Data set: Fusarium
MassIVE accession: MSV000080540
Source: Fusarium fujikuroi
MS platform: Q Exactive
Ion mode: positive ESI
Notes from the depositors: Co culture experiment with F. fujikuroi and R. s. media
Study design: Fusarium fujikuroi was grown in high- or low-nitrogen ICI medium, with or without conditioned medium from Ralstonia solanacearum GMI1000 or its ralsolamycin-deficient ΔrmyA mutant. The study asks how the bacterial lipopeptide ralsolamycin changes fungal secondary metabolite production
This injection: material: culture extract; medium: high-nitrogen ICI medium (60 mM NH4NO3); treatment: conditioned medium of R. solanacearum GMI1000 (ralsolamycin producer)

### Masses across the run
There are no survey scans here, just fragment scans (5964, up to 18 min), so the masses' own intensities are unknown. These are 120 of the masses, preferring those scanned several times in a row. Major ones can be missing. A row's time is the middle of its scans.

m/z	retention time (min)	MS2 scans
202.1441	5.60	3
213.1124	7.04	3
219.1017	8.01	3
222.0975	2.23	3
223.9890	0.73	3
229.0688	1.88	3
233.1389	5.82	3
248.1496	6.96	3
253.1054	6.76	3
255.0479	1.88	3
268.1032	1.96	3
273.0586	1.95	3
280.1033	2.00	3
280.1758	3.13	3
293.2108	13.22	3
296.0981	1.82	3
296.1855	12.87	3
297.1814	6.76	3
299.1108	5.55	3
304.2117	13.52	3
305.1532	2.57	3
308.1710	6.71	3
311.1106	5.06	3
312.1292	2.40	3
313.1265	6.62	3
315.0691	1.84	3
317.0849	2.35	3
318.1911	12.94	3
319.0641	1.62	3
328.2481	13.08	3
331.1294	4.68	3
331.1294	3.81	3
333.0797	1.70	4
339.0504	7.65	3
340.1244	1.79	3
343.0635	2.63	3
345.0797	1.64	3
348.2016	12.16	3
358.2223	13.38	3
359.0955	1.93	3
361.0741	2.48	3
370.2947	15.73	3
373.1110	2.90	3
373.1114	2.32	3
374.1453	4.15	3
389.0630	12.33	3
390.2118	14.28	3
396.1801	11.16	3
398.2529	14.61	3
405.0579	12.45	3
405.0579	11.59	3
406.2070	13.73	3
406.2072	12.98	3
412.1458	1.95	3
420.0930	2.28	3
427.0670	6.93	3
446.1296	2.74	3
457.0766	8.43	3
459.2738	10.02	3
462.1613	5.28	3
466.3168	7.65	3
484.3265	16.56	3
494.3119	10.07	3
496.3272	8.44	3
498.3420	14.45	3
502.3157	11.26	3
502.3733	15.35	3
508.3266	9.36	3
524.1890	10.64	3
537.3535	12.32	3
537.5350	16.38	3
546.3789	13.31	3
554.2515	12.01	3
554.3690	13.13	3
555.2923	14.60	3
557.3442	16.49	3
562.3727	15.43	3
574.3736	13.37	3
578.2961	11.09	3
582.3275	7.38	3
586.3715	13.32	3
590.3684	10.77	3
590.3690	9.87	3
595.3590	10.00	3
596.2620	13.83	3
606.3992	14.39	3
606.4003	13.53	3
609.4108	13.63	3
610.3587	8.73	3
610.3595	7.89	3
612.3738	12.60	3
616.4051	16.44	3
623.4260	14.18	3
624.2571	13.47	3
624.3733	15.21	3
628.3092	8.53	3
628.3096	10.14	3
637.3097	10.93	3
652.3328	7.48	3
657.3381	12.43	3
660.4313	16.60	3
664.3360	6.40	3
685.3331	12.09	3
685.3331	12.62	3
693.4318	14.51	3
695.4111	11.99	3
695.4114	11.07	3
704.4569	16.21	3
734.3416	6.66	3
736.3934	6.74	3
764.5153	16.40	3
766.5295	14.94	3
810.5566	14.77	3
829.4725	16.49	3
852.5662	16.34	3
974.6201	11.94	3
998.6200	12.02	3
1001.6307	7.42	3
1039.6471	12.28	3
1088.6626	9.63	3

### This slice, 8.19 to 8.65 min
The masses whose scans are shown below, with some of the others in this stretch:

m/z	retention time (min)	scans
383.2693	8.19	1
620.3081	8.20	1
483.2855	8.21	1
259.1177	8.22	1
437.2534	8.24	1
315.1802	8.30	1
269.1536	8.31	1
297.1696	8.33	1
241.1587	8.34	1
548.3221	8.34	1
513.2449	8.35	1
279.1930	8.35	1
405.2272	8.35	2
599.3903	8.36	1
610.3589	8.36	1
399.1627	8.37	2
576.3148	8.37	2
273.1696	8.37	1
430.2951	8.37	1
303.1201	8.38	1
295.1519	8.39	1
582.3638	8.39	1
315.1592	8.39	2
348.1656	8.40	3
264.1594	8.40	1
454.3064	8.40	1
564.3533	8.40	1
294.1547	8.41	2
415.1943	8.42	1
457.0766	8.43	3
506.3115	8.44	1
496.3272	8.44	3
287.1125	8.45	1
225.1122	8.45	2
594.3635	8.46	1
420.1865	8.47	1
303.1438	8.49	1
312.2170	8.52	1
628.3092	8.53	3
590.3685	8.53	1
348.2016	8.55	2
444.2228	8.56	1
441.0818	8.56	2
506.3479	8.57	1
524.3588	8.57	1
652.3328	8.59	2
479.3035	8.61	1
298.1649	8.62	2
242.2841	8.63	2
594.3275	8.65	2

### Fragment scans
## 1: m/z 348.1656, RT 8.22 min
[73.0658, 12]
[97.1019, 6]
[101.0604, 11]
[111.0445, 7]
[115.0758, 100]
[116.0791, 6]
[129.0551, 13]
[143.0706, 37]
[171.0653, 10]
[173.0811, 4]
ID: Ion formula probably C15H26NO8+.
Annotated peaks:
173.0811: C8H13O4+
171.0653: C8H11O4+
129.0551: C6H9O3+
115.0758: C6H11O2+
111.0445: C6H7O2+
101.0604: C5H9O2+
97.1019: C7H13+
73.0658: C4H9O+

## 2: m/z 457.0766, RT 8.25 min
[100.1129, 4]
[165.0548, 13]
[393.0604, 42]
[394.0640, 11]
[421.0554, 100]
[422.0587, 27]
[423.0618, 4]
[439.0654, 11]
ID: Ion formula probably C22H17O11+.
Annotated peaks:
421.0554: C22H13O9+ loss of 2 H2O
393.0604: C21H13O8+ loss of CH2O2 + H2O
165.0548: C9H9O3+

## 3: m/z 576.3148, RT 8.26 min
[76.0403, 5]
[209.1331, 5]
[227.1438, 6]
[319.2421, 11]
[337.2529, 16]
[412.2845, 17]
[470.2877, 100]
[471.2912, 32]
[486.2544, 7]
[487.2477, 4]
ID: Ion formula probably C29H47NNaO9+. This ion alone may not settle the call.
Annotated peaks:
470.2877: C26H41NNaO5+
337.2529: C24H33O+
227.1438: C16H19O+
209.1331: C16H17+
76.0403: C2H6NO2+

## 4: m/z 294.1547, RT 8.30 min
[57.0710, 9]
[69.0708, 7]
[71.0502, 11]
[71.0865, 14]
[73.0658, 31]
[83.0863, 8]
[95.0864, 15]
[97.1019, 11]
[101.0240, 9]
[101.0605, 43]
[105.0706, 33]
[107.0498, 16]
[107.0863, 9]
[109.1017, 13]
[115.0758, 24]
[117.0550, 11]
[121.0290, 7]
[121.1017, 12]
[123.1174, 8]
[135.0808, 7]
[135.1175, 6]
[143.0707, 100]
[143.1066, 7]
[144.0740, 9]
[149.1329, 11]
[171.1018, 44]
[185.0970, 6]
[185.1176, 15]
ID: C12H24NO7+; most likely C12H20O7 as [M+NH4]+. No structure assigned.
Annotated peaks:
185.1176: C10H17O3+
171.1018: C9H15O3+
149.1329: C11H17+
143.1066: C8H15O2+
135.1175: C10H15+
135.0808: C9H11O+
123.1174: C9H15+
121.1017: C9H13+
121.0290: C7H5O2+
117.0550: C5H9O3+
115.0758: C6H11O2+
109.1017: C8H13+
107.0863: C8H11+
107.0498: C7H7O+
105.0706: C8H9+
101.0605: C5H9O2+
101.0240: C4H5O3+
97.1019: C7H13+
95.0864: C7H11+
83.0863: C6H11+
73.0658: C4H9O+
71.0865: C5H11+
71.0502: C4H7O+
69.0708: C5H9+
57.0710: C4H9+

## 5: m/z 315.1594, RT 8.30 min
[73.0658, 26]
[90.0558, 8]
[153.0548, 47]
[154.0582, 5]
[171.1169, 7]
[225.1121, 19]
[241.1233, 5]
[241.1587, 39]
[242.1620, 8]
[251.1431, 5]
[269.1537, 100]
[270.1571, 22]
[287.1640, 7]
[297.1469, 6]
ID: Composition C19H23O4+; not identified further.
Annotated peaks:
287.1640: C18H23O3+ loss of CO
269.1537: C18H21O2+ loss of CH2O2
251.1431: C18H19O+ loss of CH2O2 + H2O
241.1587: C17H21O+ loss of C2H2O3
241.1233: C16H17O2+ loss of C3H6O2
225.1121: C12H17O4+ loss of C7H6
171.1169: C13H15+
153.0548: C8H9O3+
73.0658: C4H9O+

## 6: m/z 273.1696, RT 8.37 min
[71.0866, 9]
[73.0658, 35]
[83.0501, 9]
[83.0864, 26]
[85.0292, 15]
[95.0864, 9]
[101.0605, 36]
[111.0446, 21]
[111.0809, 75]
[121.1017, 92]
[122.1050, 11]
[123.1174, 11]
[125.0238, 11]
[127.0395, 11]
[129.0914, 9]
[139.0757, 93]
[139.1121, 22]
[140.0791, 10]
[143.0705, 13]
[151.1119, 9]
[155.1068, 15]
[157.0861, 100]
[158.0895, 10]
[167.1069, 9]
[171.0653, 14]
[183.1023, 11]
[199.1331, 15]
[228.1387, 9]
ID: Ion formula probably C14H25O5+. This ion alone may not settle the call.
Annotated peaks:
199.1331: C11H19O3+ loss of C3H6O2
183.1023: C10H15O3+ loss of C4H10O2
171.0653: C8H11O4+
167.1069: C10H15O2+
157.0861: C8H13O3+
155.1068: C9H15O2+
151.1119: C10H15O+
139.1121: C9H15O+
139.0757: C8H11O2+
129.0914: C7H13O2+
127.0395: C6H7O3+
125.0238: C6H5O3+
123.1174: C9H15+
121.1017: C9H13+
111.0809: C7H11O+
111.0446: C6H7O2+
101.0605: C5H9O2+
95.0864: C7H11+
85.0292: C4H5O2+
83.0864: C6H11+
83.0501: C5H7O+
73.0658: C4H9O+
71.0866: C5H11+

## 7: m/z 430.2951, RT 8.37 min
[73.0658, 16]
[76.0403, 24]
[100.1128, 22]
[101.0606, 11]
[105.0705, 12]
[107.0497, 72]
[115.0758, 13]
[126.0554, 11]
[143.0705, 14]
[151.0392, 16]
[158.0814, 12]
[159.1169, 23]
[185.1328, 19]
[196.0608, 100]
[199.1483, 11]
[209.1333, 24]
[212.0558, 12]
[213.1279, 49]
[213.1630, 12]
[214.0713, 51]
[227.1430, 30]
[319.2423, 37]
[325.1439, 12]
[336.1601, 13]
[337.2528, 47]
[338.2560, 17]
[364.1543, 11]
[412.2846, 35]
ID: [M+H-2H2O]+ of C26H43NO6; a weak lead is glycocholic acid, CC(CCC(=O)NCC(=O)O)C1CCC2C3C(O)CC4CC(O)CCC4(C)C3CC(O)C12C or something close to it.
Annotated peaks:
412.2846: C26H38NO3+ loss of H2O
337.2528: C24H33O+ loss of C2H7NO3
319.2423: C24H31+
227.1430: C16H19O+
213.1279: C15H17O+
209.1333: C16H17+
199.1483: C15H19+
196.0608: C9H10NO4+
185.1328: C14H17+
159.1169: C12H15+
158.0814: C7H12NO3+
151.0392: C8H7O3+
126.0554: C6H8NO2+
115.0758: C6H11O2+
107.0497: C7H7O+
105.0705: C8H9+
101.0606: C5H9O2+
100.1128: C6H14N+
76.0403: C2H6NO2+
73.0658: C4H9O+
Chance of each structure for C26H43NO6 [M+H-2H2O]+:
16% glycocholic acid, CC(CCC(=O)NCC(=O)O)C1CCC2C3C(O)CC4CC(O)CCC4(C)C3CC(O)C12C
3% glycohyocholic acid, CC(CCC(=O)NCC(=O)O)C1CCC2C3C(O)C(O)C4CC(O)CCC4(C)C3CCC12C
81% not listed

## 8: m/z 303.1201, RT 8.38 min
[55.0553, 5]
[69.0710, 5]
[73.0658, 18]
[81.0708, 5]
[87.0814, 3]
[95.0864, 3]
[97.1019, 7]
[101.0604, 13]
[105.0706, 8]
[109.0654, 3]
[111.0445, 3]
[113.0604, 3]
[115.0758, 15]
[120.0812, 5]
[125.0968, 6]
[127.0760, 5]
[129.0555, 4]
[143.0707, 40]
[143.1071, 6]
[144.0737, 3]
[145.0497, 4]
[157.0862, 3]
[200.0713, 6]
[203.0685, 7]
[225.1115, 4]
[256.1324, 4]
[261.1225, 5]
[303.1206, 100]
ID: Low-mass fragments fit 157.0862 C8H13O3+, 143.1071 C8H15O2+, 129.0555 C6H9O3+, 127.0760 C7H11O2+, 125.0968 C8H13O+, 120.0812 C8H10N+, 115.0758 C6H11O2+, 113.0604 C6H9O2+, 111.0445 C6H7O2+, 109.0654 C7H9O+, 105.0706 C8H9+, 101.0604 C5H9O2+, 97.1019 C7H13+, 95.0864 C7H11+, 87.0814 C5H11O+, 81.0708 C6H9+. Formula: undetermined. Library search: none.

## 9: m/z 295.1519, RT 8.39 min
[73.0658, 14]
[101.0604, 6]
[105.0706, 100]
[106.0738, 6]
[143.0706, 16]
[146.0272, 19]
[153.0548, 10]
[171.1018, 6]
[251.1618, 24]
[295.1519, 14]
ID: C14H24NaO5+; most likely C14H24O5 as [M+Na]+. No structure assigned. This scan alone may not settle the call.
Annotated peaks:
295.1519: precursor
251.1618: C13H24NaO3+ loss of CO2
171.1018: C9H15O3+
153.0548: C8H9O3+
105.0706: C8H9+
101.0604: C5H9O2+
73.0658: C4H9O+

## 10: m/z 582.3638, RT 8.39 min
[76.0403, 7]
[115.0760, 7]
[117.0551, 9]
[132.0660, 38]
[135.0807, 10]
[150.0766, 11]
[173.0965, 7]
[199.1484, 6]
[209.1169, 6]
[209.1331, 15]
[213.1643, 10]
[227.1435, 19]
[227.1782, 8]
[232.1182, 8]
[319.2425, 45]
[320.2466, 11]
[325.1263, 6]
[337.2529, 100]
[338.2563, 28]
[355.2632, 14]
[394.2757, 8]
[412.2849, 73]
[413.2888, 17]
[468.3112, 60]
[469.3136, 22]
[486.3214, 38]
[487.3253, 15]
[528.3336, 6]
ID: Ion formula probably C31H52NO9+. This ion alone may not settle the call.
Annotated peaks:
528.3336: C31H46NO6+ loss of 3 H2O
486.3214: C29H44NO5+
468.3112: C29H42NO4+
412.2849: C23H40O6+•
355.2632: C24H35O2+
319.2425: C24H31+
232.1182: C10H18NO5+
227.1435: C16H19O+
213.1643: C16H21+
209.1331: C16H17+
199.1484: C15H19+
173.0965: C12H13O+
150.0766: C5H12NO4+
135.0807: C9H11O+
132.0660: C5H10NO3+
117.0551: C5H9O3+
115.0760: C6H11O2+
76.0403: C2H6NO2+

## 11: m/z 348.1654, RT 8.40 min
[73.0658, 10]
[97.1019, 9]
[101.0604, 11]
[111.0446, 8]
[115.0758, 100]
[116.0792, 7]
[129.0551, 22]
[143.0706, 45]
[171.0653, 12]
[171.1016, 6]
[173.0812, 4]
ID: Ion formula probably C15H26NO8+.
Annotated peaks:
173.0812: C8H13O4+
171.1016: C9H15O3+
171.0653: C8H11O4+
129.0551: C6H9O3+
115.0758: C6H11O2+
111.0446: C6H7O2+
101.0604: C5H9O2+
97.1019: C7H13+
73.0658: C4H9O+

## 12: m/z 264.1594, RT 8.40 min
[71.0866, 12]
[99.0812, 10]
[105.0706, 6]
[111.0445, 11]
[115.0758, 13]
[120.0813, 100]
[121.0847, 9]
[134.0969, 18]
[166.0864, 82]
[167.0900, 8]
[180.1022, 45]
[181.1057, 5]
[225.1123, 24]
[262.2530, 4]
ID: Formula C15H21NO3, ion [M+H]+. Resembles Phe-C6:0 (CCCCCC(=O)NC(Cc1ccccc1)C(=O)O) but not peak for peak; possibly an isomer.
Annotated peaks:
166.0864: C9H12NO2+ loss of C6H10O
120.0813: C8H10N+
99.0812: C6H11O+
71.0866: C5H11+

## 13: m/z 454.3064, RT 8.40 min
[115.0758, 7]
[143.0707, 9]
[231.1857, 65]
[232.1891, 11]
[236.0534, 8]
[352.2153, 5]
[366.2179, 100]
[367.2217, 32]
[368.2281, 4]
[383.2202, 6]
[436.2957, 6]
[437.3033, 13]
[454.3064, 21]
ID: Low-mass fragments fit 115.0758 C6H11O2+. Formula: undetermined. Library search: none.

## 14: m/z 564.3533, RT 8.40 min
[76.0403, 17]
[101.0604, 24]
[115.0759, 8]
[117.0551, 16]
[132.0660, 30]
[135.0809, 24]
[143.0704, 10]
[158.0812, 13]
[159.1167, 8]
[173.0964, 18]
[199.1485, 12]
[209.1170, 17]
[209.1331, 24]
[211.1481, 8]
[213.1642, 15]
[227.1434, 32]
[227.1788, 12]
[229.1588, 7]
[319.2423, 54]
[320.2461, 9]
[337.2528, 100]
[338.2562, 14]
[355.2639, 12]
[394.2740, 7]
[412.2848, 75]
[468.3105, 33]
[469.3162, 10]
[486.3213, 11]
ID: Ion formula probably C31H50NO8+.
Annotated peaks:
486.3213: C29H44NO5+ loss of C2H6O3
412.2848: C26H38NO3+
355.2639: C24H35O2+
337.2528: C24H33O+
229.1588: C16H21O+
227.1434: C16H19O+
213.1642: C16H21+
211.1481: C16H19+
209.1331: C16H17+
209.1170: C12H17O3+
199.1485: C15H19+
173.0964: C12H13O+
159.1167: C12H15+
158.0812: C7H12NO3+
135.0809: C9H11O+
132.0660: C5H10NO3+
117.0551: C5H9O3+
115.0759: C6H11O2+
101.0604: C5H9O2+
76.0403: C2H6NO2+

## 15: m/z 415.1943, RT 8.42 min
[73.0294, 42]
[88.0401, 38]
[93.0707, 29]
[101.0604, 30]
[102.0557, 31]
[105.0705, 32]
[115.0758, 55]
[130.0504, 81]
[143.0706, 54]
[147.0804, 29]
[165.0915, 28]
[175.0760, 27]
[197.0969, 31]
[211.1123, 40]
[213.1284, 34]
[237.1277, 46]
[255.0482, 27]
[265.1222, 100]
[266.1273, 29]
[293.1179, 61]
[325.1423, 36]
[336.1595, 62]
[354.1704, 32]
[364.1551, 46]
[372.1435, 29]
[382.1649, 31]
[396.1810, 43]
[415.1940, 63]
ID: Ion formula probably C23H28NO6+. The selected precursor is its M+1 isotope peak.

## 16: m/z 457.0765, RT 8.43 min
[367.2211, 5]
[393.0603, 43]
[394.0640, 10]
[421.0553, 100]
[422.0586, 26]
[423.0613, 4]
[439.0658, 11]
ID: Ion formula probably C22H17O11+.
Annotated peaks:
439.0658: C22H15O10+ loss of H2O
421.0553: C22H13O9+ loss of 2 H2O
393.0603: C21H13O8+ loss of CH2O2 + H2O

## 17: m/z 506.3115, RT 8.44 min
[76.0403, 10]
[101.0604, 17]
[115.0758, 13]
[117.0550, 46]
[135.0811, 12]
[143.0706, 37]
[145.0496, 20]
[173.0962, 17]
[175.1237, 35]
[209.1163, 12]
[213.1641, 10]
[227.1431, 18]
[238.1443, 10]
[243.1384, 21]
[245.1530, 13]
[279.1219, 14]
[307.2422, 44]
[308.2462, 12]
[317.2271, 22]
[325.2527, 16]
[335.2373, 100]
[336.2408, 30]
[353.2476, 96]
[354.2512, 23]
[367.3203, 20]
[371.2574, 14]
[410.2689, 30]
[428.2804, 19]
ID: C28H44NO7+; most likely C28H43NO7 as [M+H]+. No structure assigned. Class: Steroids and steroid derivatives. This scan alone may not settle the call.
Annotated peaks:
428.2804: C26H38NO4+ loss of C2H6O3
410.2689: C26H36NO3+
353.2476: C24H33O2+
325.2527: C23H33O+
307.2422: C23H31+
243.1384: C16H19O2+
238.1443: C13H20NO3+
227.1431: C16H19O+
213.1641: C16H21+
173.0962: C12H13O+
145.0496: C6H9O4+
135.0811: C9H11O+
117.0550: C5H9O3+
115.0758: C6H11O2+
101.0604: C5H9O2+
76.0403: C2H6NO2+

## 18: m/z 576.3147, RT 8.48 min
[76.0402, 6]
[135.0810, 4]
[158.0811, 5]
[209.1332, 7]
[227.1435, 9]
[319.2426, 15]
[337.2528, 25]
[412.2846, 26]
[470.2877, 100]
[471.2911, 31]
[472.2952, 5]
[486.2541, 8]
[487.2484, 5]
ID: Ion formula probably C29H47NNaO9+. This ion alone may not settle the call.
Annotated peaks:
470.2877: C26H41NNaO5+
227.1435: C16H19O+
209.1332: C16H17+
158.0811: C7H12NO3+
135.0810: C9H11O+
76.0402: C2H6NO2+

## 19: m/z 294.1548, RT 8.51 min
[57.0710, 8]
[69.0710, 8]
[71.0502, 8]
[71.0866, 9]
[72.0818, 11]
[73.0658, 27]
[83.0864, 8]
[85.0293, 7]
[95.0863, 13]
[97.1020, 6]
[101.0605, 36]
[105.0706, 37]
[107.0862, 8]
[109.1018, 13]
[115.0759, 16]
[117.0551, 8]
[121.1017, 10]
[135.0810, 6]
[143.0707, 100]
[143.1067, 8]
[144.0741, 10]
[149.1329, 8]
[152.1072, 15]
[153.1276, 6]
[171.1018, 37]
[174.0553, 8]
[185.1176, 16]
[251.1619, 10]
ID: C12H24NO7+; most likely C12H20O7 as [M+NH4]+. No structure assigned.
Annotated peaks:
185.1176: C10H17O3+
171.1018: C9H15O3+
153.1276: C10H17O+
152.1072: C9H14NO+
149.1329: C11H17+
143.1067: C8H15O2+
135.0810: C9H11O+
121.1017: C9H13+
117.0551: C5H9O3+
115.0759: C6H11O2+
109.1018: C8H13+
107.0862: C8H11+
105.0706: C8H9+
101.0605: C5H9O2+
97.1020: C7H13+
95.0863: C7H11+
85.0293: C4H5O2+
83.0864: C6H11+
73.0658: C4H9O+
71.0866: C5H11+
71.0502: C4H7O+
69.0710: C5H9+
57.0710: C4H9+

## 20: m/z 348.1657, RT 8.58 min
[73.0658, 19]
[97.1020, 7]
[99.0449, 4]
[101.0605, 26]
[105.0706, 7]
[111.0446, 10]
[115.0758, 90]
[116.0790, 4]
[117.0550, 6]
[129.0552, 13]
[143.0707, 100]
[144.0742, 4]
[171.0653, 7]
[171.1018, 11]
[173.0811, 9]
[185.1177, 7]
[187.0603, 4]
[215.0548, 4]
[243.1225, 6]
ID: C15H26NO8+; most likely C15H22O8 as [M+NH4]+. No structure assigned.
Annotated peaks:
243.1225: C12H19O5+
215.0548: C9H11O6+
187.0603: C8H11O5+
185.1177: C10H17O3+
173.0811: C8H13O4+
171.1018: C9H15O3+
171.0653: C8H11O4+
129.0552: C6H9O3+
117.0550: C5H9O3+
115.0758: C6H11O2+
111.0446: C6H7O2+
105.0706: C8H9+
101.0605: C5H9O2+
99.0449: C5H7O2+
97.1020: C7H13+
73.0658: C4H9O+

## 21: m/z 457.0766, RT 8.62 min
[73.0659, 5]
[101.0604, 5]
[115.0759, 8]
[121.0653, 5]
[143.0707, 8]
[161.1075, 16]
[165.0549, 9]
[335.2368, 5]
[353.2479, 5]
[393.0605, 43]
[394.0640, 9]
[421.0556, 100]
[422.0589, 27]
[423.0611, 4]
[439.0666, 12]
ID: Ion formula probably C22H17O11+.
Annotated peaks:
439.0666: C22H15O10+ loss of H2O
421.0556: C22H13O9+ loss of 2 H2O
393.0605: C21H13O8+ loss of CH2O2 + H2O
165.0549: C9H9O3+
121.0653: C8H9O+

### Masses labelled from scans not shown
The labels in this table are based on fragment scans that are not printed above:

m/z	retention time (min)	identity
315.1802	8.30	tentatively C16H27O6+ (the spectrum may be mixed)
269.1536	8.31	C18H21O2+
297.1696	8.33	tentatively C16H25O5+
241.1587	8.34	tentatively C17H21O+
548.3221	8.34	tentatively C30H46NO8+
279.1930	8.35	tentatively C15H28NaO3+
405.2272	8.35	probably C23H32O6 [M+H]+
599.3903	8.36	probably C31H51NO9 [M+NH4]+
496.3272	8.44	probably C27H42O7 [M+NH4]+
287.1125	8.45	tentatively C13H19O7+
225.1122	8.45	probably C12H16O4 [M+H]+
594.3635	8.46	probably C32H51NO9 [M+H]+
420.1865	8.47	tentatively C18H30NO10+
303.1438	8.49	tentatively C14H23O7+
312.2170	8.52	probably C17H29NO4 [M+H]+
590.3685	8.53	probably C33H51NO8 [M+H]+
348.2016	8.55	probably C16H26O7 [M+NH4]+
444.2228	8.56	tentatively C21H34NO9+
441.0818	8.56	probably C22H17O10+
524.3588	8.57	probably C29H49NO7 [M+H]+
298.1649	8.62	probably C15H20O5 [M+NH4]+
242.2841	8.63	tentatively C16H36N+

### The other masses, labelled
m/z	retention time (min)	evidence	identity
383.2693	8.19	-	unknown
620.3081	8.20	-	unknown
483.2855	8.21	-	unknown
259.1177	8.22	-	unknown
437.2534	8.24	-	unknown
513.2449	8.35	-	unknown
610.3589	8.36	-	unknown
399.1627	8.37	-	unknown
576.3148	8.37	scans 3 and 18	tentatively C29H47NNaO9+
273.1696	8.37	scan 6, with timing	probably [M+H]+ of the molecule that gives 295.1519 (C14H24O5)
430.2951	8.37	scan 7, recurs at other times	tentatively glycocholic acid or an isomer, C26H43NO6 [M+H-2H2O]+ (perhaps background, or a peak's tail)
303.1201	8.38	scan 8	unknown
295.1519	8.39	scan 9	probably C14H24O5 [M+Na]+
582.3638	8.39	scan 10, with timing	probably [M+H]+ of the molecule that gives 599.3903 (C31H51NO9)
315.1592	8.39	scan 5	C19H23O4+
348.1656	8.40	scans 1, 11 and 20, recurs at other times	probably C15H22O8 [M+NH4]+ (perhaps background, or a peak's tail)
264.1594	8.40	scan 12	tentatively Phe-C6:0 or an isomer, C15H21NO3 [M+H]+
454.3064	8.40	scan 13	unknown
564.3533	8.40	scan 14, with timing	probably [M+H-H2O]+ of the molecule that gives 599.3903 (C31H51NO9)
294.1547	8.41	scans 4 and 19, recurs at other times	probably C12H20O7 [M+NH4]+ (perhaps background, or a peak's tail)
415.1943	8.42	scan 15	perhaps an isotope peak of C23H28NO6+
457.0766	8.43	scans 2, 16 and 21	tentatively C22H17O11+
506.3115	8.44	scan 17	probably C28H43NO7 [M+H]+
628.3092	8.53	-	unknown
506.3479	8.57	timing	probably [M+H-H2O]+ of the molecule that gives 524.3588 (C29H49NO7)
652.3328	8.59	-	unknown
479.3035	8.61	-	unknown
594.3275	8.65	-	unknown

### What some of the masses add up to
- At 8.36 min, 3 masses probably come from one molecule, C31H51NO9: 599.3903 [M+NH4]+, 582.3638 [M+H]+ and 564.3533 [M+H-H2O]+.
- At 8.39 min, 2 masses probably come from one molecule, C14H24O5: 295.1519 [M+Na]+ and 273.1696 [M+H]+.
- At 8.57 min, 2 masses probably come from one molecule, C29H49NO7: 524.3588 [M+H]+ and 506.3479 [M+H-H2O]+.